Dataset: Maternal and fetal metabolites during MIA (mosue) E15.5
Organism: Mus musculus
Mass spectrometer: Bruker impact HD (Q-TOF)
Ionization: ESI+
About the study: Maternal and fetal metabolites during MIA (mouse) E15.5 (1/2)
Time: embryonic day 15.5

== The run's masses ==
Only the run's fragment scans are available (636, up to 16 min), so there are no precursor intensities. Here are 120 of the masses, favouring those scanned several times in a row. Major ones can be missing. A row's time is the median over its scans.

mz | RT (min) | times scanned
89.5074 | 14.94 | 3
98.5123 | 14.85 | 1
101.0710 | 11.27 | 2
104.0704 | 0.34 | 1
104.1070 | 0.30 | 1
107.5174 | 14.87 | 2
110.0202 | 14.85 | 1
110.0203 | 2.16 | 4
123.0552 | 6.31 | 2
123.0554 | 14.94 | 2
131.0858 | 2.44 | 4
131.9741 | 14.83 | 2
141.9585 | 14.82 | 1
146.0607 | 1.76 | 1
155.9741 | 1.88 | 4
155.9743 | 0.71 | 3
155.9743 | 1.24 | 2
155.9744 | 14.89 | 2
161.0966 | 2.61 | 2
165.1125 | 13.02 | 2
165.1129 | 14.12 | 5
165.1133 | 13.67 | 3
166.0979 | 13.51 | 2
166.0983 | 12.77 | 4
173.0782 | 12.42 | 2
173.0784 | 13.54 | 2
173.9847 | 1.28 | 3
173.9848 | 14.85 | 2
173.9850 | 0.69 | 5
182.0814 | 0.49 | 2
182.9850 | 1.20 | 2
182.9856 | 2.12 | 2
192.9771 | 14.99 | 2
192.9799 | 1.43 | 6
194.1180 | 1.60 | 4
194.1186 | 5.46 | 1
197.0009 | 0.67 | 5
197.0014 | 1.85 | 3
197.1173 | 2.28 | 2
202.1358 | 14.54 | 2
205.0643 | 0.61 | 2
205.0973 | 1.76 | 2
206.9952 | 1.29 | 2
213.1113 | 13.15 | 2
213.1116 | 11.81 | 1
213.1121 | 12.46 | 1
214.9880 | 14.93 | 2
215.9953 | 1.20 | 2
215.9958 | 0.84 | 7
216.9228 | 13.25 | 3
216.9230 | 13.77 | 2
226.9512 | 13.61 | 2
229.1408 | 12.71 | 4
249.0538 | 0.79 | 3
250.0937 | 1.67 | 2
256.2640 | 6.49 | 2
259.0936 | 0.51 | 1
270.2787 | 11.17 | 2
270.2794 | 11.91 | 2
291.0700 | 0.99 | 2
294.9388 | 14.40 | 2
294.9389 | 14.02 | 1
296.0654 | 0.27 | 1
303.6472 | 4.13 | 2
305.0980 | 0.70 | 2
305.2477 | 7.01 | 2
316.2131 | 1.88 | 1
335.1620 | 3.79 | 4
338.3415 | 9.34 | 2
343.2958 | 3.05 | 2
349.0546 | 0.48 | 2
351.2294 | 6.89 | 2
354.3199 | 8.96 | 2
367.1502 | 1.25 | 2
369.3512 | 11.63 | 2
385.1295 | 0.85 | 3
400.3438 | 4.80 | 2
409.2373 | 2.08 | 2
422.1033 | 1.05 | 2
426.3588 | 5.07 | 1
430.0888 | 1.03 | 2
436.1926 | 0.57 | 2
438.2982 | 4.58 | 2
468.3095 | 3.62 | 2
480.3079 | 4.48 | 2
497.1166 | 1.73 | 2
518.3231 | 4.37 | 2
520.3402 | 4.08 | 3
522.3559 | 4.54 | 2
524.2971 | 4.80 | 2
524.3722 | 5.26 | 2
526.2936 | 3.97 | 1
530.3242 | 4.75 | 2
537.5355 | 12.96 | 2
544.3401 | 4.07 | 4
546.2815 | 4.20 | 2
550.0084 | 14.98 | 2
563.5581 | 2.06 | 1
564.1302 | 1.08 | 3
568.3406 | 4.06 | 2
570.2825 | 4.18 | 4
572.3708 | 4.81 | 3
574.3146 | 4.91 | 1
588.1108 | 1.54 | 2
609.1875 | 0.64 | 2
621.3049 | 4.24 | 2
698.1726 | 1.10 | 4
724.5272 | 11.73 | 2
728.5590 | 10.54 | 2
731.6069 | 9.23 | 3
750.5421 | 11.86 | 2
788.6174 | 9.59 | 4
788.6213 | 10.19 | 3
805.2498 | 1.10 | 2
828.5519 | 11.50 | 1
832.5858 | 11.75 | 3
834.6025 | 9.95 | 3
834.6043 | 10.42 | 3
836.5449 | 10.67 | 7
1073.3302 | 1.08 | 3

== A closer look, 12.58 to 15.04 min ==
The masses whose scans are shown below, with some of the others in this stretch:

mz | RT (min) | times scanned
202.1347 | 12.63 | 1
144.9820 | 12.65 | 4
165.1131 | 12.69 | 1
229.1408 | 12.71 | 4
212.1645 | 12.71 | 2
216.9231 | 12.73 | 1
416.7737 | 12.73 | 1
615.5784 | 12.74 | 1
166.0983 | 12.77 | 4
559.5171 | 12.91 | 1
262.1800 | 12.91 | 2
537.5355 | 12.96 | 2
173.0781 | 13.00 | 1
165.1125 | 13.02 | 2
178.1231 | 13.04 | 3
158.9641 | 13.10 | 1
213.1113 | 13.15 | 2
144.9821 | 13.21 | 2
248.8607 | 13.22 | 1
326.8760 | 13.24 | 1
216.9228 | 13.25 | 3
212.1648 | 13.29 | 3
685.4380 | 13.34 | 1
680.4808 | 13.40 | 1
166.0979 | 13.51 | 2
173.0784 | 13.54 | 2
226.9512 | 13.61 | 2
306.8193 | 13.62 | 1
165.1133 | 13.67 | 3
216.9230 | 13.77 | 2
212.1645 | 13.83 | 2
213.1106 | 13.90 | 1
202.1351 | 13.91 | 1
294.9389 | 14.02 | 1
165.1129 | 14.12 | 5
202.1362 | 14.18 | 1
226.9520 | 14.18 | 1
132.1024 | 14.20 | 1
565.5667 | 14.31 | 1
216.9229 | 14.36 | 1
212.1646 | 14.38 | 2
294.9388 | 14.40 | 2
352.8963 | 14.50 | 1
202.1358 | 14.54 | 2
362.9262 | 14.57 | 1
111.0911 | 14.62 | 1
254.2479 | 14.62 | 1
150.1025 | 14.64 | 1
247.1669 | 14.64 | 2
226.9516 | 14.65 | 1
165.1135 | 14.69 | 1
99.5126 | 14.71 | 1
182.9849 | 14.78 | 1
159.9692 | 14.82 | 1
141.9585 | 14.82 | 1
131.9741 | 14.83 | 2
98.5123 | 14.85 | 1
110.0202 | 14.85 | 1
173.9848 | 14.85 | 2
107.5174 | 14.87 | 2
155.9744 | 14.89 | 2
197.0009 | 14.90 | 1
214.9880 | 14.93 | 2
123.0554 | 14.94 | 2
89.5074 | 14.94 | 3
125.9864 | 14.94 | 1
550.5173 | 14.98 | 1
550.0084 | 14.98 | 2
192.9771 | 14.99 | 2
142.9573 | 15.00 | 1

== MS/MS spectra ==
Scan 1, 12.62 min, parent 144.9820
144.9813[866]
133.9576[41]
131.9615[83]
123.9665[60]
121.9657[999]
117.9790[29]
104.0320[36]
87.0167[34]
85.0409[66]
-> Reads as inorganic or metal-containing ion. Confidence 0.80.

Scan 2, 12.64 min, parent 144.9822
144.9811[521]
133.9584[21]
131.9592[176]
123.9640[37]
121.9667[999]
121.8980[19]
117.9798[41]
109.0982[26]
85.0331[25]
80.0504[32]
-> Reads as inorganic or metal-containing ion. Confidence 0.80.

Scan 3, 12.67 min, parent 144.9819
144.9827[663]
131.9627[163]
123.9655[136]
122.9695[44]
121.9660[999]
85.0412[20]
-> Reads as inorganic or metal-containing ion. Confidence 0.80.

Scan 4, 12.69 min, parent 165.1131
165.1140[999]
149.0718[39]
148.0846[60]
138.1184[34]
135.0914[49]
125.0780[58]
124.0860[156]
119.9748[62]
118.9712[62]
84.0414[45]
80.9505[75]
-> Ion formula probably C8H13N4+.

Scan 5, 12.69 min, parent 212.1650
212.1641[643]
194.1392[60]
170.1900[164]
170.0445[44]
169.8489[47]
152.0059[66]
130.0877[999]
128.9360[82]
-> Ion formula C12H22NO2+; adduct and structure open. A better scan would help confirm this.

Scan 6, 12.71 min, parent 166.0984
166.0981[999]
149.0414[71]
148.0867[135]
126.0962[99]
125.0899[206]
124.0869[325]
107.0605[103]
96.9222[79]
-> Ion formula probably C8H12N3O+. Confidence 0.52.
Peak assignments:
m/z 107.0605 C6H7N2+ (C2H5NO lost)
m/z 124.0869 C6H10N3+ (C2H2O lost)
m/z 148.0867 C8H10N3+ (H2O lost)
m/z 166.0981 precursor
Possible structures for C8H11N3O [M+H]+ (probability):
N-(4,6-dimethylpyrimidin-2-yl)acetamide, CC(=O)Nc1nc(C)cc(C)n1 (0.19)
other (0.81)

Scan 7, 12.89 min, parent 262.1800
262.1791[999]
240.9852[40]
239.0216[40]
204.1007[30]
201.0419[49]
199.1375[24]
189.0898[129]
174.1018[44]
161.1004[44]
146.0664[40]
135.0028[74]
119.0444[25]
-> Ion formula probably C16H24NO2+.

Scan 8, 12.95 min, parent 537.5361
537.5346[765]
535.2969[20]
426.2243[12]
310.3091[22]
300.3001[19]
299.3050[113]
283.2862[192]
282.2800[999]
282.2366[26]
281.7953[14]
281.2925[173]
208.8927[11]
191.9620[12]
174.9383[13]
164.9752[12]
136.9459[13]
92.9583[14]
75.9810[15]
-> Tentatively N-[2-(hexadecanoylamino)ethyl]hexadecanamide, CCCCCCCCCCCCCCCC(=O)NCCNC(=O)CCCCCCCCCCCCCCC or a related isomer (C34H68N2O2, [M+H]+). Confidence 0.64. Likely class: Fatty Acyls. A better scan would help confirm this.
Peak assignments:
m/z 282.2800 C18H36NO+
m/z 299.3050 C18H39N2O+
m/z 537.5346 precursor

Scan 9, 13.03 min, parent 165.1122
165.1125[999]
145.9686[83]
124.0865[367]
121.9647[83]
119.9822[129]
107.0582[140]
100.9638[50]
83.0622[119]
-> Ion formula probably C8H13N4+. A better scan would help confirm this.

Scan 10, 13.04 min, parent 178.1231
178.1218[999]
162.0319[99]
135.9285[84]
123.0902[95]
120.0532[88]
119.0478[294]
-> Ion formula C11H16NO+; adduct and structure open. A better scan would help confirm this.

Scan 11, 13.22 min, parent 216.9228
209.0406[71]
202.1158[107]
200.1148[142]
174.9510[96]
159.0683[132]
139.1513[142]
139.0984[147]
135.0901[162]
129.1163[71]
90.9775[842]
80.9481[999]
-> Reads as salt cluster ion (C2H2O4ClNa4+). A better scan would help confirm this. Confidence 0.95.

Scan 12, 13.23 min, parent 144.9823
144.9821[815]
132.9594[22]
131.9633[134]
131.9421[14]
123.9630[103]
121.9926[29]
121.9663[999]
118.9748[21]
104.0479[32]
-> Reads as inorganic or metal-containing ion. Confidence 0.80.

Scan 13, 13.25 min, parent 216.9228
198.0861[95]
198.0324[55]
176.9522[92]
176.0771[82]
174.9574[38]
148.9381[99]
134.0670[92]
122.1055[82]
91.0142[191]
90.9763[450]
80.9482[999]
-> Reads as salt cluster ion (C2H2O4ClNa4+). Confidence 0.97.

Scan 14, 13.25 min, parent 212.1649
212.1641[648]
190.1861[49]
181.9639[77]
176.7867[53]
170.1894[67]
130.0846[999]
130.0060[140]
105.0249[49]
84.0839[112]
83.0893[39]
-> Ion formula probably C12H22NO2+. A better scan would help confirm this. Some main peaks are unassigned, so the spectrum may be mixed.

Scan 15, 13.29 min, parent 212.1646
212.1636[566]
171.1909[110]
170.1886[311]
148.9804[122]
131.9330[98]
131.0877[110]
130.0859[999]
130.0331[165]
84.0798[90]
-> Ion formula C12H22NO2+; adduct and structure open. A better scan would help confirm this. Confidence 0.97.
Peak assignments:
m/z 84.0798 C5H10N+
m/z 130.0859 C6H12NO2+ (C6H10 lost)
m/z 212.1636 precursor
Possible structures for C12H21NO2 [M+H]+ (probability):
1-cyclohexylpiperidine-2-carboxylic acid, O=C(O)C1CCCCN1C1CCCCC1 (0.22)
1-(cyclohexylamino)cyclopentane-1-carboxylic acid, O=C(O)C1(NC2CCCCC2)CCCC1 (0.18)
cyclohexyl piperidine-2-carboxylate, O=C(OC1CCCCC1)C1CCCCN1 (0.04)
other (0.56)

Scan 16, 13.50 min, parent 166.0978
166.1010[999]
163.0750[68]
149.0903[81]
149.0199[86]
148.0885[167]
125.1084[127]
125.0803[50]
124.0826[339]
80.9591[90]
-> Neutral losses: H2O to 148.0885. No formula scored well. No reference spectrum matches.

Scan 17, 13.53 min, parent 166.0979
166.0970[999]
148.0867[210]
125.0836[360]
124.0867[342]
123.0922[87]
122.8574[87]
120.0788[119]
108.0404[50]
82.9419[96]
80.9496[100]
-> C8H12N3O+; most likely C8H11N3O as [M+H]+. No structure assigned. Confidence 0.94.
Peak assignments:
m/z 123.0922 C7H11N2+ (HNCO lost)
m/z 124.0867 C6H10N3+ (C2H2O lost)
m/z 148.0867 C8H10N3+ (H2O lost)
m/z 166.0970 precursor
Possible structures for C8H11N3O [M+H]+ (probability):
N-(4,6-dimethylpyrimidin-2-yl)acetamide, CC(=O)Nc1nc(C)cc(C)n1 (0.18)
other (0.82)

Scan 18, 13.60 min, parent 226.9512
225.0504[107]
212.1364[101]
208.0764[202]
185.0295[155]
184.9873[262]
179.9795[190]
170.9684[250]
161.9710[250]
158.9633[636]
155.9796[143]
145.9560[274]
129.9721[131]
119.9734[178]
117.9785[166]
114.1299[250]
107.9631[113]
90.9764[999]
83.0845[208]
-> Reads as salt cluster ion. A better scan would help confirm this. Confidence 0.78.

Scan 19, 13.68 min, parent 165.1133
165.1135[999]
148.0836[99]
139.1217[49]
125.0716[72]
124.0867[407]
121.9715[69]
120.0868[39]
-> Ion formula probably C8H13N4+. The call may need more than this one scan. Confidence 0.67.
Peak assignments:
m/z 124.0867 C6H10N3+ (C2H3N lost)
m/z 165.1135 precursor

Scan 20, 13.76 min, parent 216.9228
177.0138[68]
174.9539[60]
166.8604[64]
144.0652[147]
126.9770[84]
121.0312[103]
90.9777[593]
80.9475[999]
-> Reads as salt cluster ion (C2H2O4ClNa4+). A better scan would help confirm this. Confidence 0.95.

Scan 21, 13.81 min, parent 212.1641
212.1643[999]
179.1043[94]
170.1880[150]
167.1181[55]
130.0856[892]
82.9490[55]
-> C12H22NO2+; most likely C12H21NO2 as [M+H]+. No structure assigned. A better scan would help confirm this. Confidence 0.81.
Peak assignments:
m/z 130.0856 C6H12NO2+ (C6H10 lost)
m/z 212.1643 precursor
Possible structures for C12H21NO2 [M+H]+ (probability):
1-(cyclohexylamino)cyclopentane-1-carboxylic acid, O=C(O)C1(NC2CCCCC2)CCCC1 (0.13)
cyclohexyl piperidine-2-carboxylate, O=C(OC1CCCCC1)C1CCCCN1 (0.04)
cyclohexyl piperidine-1-carboxylate, O=C(OC1CCCCC1)N1CCCCC1 (0.03)
other (0.80)

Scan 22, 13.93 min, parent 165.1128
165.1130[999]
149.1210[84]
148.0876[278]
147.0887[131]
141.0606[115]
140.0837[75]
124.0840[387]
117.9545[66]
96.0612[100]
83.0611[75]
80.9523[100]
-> Ion formula probably C8H13N4+. The call may need more than this one scan.

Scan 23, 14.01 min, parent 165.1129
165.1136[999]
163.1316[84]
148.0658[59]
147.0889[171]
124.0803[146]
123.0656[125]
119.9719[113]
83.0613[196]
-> Ion formula probably C8H13N4+. A better scan would help confirm this.

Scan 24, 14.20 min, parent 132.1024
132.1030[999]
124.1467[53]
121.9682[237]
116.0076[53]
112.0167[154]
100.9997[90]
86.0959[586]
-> C6H14NO2+; most likely C6H13NO2 as [M+H]+. No structure assigned. Confidence 0.96. Likely class: Carboxylic acids and derivatives.
Peak assignments:
m/z 86.0959 C5H12N+ (CH2O2 lost)
m/z 132.1030 precursor
Possible structures for C6H13NO2 [M+H]+ (probability):
Leucine, CC(C)CC(N)C(=O)O (0.18)
Isoleucine, CCC(C)C(N)C(=O)O (0.04)
other (0.78)

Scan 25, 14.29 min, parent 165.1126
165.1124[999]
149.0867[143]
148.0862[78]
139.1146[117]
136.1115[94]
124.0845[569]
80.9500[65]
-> Neutral losses: NH3 to 148.0862. By mass alone: 136.1115 C9H14N+. No formula scored well. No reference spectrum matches.

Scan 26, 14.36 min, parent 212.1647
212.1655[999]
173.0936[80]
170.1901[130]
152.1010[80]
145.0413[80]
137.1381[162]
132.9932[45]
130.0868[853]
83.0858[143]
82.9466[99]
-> C12H22NO2+; most likely C12H21NO2 as [M+H]+. No structure assigned. A better scan would help confirm this. Confidence 0.81.
Peak assignments:
m/z 83.0858 C6H11+
m/z 130.0868 C6H12NO2+ (C6H10 lost)
m/z 212.1655 precursor
Possible structures for C12H21NO2 [M+H]+ (probability):
1-(cyclohexylamino)cyclopentane-1-carboxylic acid, O=C(O)C1(NC2CCCCC2)CCCC1 (0.13)
cyclohexyl piperidine-2-carboxylate, O=C(OC1CCCCC1)C1CCCCN1 (0.04)
cyclohexyl piperidine-1-carboxylate, O=C(OC1CCCCC1)N1CCCCC1 (0.03)
other (0.80)

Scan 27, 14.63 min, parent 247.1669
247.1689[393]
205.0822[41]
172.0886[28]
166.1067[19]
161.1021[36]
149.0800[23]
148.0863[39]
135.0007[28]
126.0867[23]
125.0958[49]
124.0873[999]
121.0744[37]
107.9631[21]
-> Ion formula C12H19N6+; adduct and structure open. Confidence 0.92.
Peak assignments:
m/z 124.0873 C6H10N3+
m/z 247.1689 precursor

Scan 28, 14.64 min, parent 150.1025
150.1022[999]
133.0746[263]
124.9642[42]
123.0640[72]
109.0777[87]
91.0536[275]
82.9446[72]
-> Ion formula probably C8H12N3+. The call may need more than this one scan.

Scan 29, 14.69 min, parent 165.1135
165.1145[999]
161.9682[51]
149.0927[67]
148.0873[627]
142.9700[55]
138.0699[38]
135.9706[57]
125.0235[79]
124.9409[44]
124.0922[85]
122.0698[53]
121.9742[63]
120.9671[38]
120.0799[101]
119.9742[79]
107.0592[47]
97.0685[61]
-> C8H13N4+; most likely C8H12N4 as [M+H]+. No structure assigned. Confidence 0.80.
Peak assignments:
m/z 148.0873 C8H10N3+ (NH3 lost)
m/z 165.1145 precursor

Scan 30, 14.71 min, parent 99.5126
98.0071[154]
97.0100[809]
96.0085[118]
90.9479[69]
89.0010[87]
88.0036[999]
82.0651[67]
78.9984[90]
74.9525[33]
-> No formula scored well. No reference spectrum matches.

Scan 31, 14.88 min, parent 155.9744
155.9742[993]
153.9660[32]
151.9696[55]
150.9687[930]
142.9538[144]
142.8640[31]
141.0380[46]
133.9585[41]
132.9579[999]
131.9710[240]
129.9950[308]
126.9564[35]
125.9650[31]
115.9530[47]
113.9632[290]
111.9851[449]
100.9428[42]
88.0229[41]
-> Reads as inorganic or metal-containing ion. Confidence 0.80.

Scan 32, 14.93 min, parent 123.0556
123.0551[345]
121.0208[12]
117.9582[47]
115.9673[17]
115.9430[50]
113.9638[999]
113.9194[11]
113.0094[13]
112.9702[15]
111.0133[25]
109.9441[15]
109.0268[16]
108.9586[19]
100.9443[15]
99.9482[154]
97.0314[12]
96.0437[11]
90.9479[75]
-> Ion formula probably C6H7N2O+. Some main peaks are unassigned, so the spectrum may be mixed.

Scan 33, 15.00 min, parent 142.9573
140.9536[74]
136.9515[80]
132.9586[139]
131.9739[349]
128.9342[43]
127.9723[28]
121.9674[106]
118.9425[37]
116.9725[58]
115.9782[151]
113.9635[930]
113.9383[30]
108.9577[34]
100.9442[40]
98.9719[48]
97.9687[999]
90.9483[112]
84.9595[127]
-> Reads as inorganic or metal-containing ion. Confidence 0.80.

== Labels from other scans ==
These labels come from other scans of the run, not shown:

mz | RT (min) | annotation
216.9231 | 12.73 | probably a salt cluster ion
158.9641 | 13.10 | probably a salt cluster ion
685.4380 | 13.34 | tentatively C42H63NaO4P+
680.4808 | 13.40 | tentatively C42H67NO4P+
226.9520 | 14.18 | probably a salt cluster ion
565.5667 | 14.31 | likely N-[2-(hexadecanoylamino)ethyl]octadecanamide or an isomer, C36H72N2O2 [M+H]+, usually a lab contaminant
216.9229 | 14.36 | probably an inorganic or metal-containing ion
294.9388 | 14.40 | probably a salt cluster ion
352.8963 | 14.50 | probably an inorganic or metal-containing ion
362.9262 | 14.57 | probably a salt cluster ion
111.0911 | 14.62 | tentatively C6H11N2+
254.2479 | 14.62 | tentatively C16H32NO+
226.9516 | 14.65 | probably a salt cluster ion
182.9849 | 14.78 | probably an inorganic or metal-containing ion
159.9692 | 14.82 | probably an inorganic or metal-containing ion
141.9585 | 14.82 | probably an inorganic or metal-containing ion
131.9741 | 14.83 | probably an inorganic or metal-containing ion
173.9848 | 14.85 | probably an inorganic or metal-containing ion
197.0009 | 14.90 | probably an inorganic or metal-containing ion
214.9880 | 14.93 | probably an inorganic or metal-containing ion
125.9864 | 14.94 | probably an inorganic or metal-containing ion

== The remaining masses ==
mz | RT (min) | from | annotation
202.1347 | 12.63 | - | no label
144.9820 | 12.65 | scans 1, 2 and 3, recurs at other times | probably an inorganic or metal-containing ion (perhaps background, or a peak's tail)
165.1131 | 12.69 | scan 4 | tentatively C8H13N4+
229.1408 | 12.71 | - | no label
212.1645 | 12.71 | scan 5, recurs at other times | probably C12H22NO2+ (perhaps background, or a peak's tail)
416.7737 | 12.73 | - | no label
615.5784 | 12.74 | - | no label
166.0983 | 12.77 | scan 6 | tentatively C8H12N3O+
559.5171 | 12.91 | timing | probably [M+Na]+ of the molecule that gives 537.5355 (tentatively N-[2-(hexadecanoylamino)ethyl]hexadecanamide or an isomer), usually a lab contaminant
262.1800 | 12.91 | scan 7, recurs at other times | tentatively C16H24NO2+ (perhaps background, or a peak's tail)
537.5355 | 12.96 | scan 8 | tentatively N-[2-(hexadecanoylamino)ethyl]hexadecanamide or an isomer, C34H68N2O2 [M+H]+, usually a lab contaminant
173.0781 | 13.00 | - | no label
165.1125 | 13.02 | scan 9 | tentatively C8H13N4+
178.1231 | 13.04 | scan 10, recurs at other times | probably C11H16NO+ (perhaps background, or a peak's tail)
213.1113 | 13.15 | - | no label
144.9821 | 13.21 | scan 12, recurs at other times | probably an inorganic or metal-containing ion (perhaps background, or a peak's tail)
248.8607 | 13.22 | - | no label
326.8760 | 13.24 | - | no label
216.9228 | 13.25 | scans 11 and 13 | probably a salt cluster ion
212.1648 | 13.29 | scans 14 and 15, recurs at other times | tentatively C12H22NO2+ (the spectrum may be mixed) (perhaps background, or a peak's tail)
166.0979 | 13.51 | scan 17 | probably C8H11N3O [M+H]+
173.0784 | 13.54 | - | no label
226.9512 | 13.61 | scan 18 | probably a salt cluster ion
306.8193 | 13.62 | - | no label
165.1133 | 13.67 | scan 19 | tentatively C8H13N4+
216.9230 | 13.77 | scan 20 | probably a salt cluster ion
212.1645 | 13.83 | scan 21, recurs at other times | probably C12H21NO2 [M+H]+ (perhaps background, or a peak's tail)
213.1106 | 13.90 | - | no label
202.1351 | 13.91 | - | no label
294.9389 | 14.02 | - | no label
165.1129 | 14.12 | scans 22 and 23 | tentatively C8H13N4+
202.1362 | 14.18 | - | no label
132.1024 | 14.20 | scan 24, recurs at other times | probably C6H13NO2 [M+H]+ (perhaps background, or a peak's tail)
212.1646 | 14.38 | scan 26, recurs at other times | probably C12H21NO2 [M+H]+ (perhaps background, or a peak's tail)
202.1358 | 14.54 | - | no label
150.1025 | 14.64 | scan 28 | tentatively C8H12N3+
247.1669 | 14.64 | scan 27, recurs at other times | C12H19N6+ (perhaps background, or a peak's tail)
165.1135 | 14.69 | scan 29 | probably C8H12N4 [M+H]+
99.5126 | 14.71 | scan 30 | no label
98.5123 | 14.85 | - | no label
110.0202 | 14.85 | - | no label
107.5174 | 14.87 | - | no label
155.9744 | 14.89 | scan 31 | probably an inorganic or metal-containing ion
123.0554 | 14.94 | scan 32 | tentatively C6H7N2O+ (the spectrum may be mixed)
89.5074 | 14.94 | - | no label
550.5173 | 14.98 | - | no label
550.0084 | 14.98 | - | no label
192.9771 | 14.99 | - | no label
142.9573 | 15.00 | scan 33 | probably an inorganic or metal-containing ion

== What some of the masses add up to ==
- At 12.96 min, 2 masses probably come from one molecule, tentatively N-[2-(hexadecanoylamino)ethyl]hexadecanamide or an isomer (C34H68N2O2), usually a lab contaminant: 537.5355 [M+H]+ and 559.5171 [M+Na]+.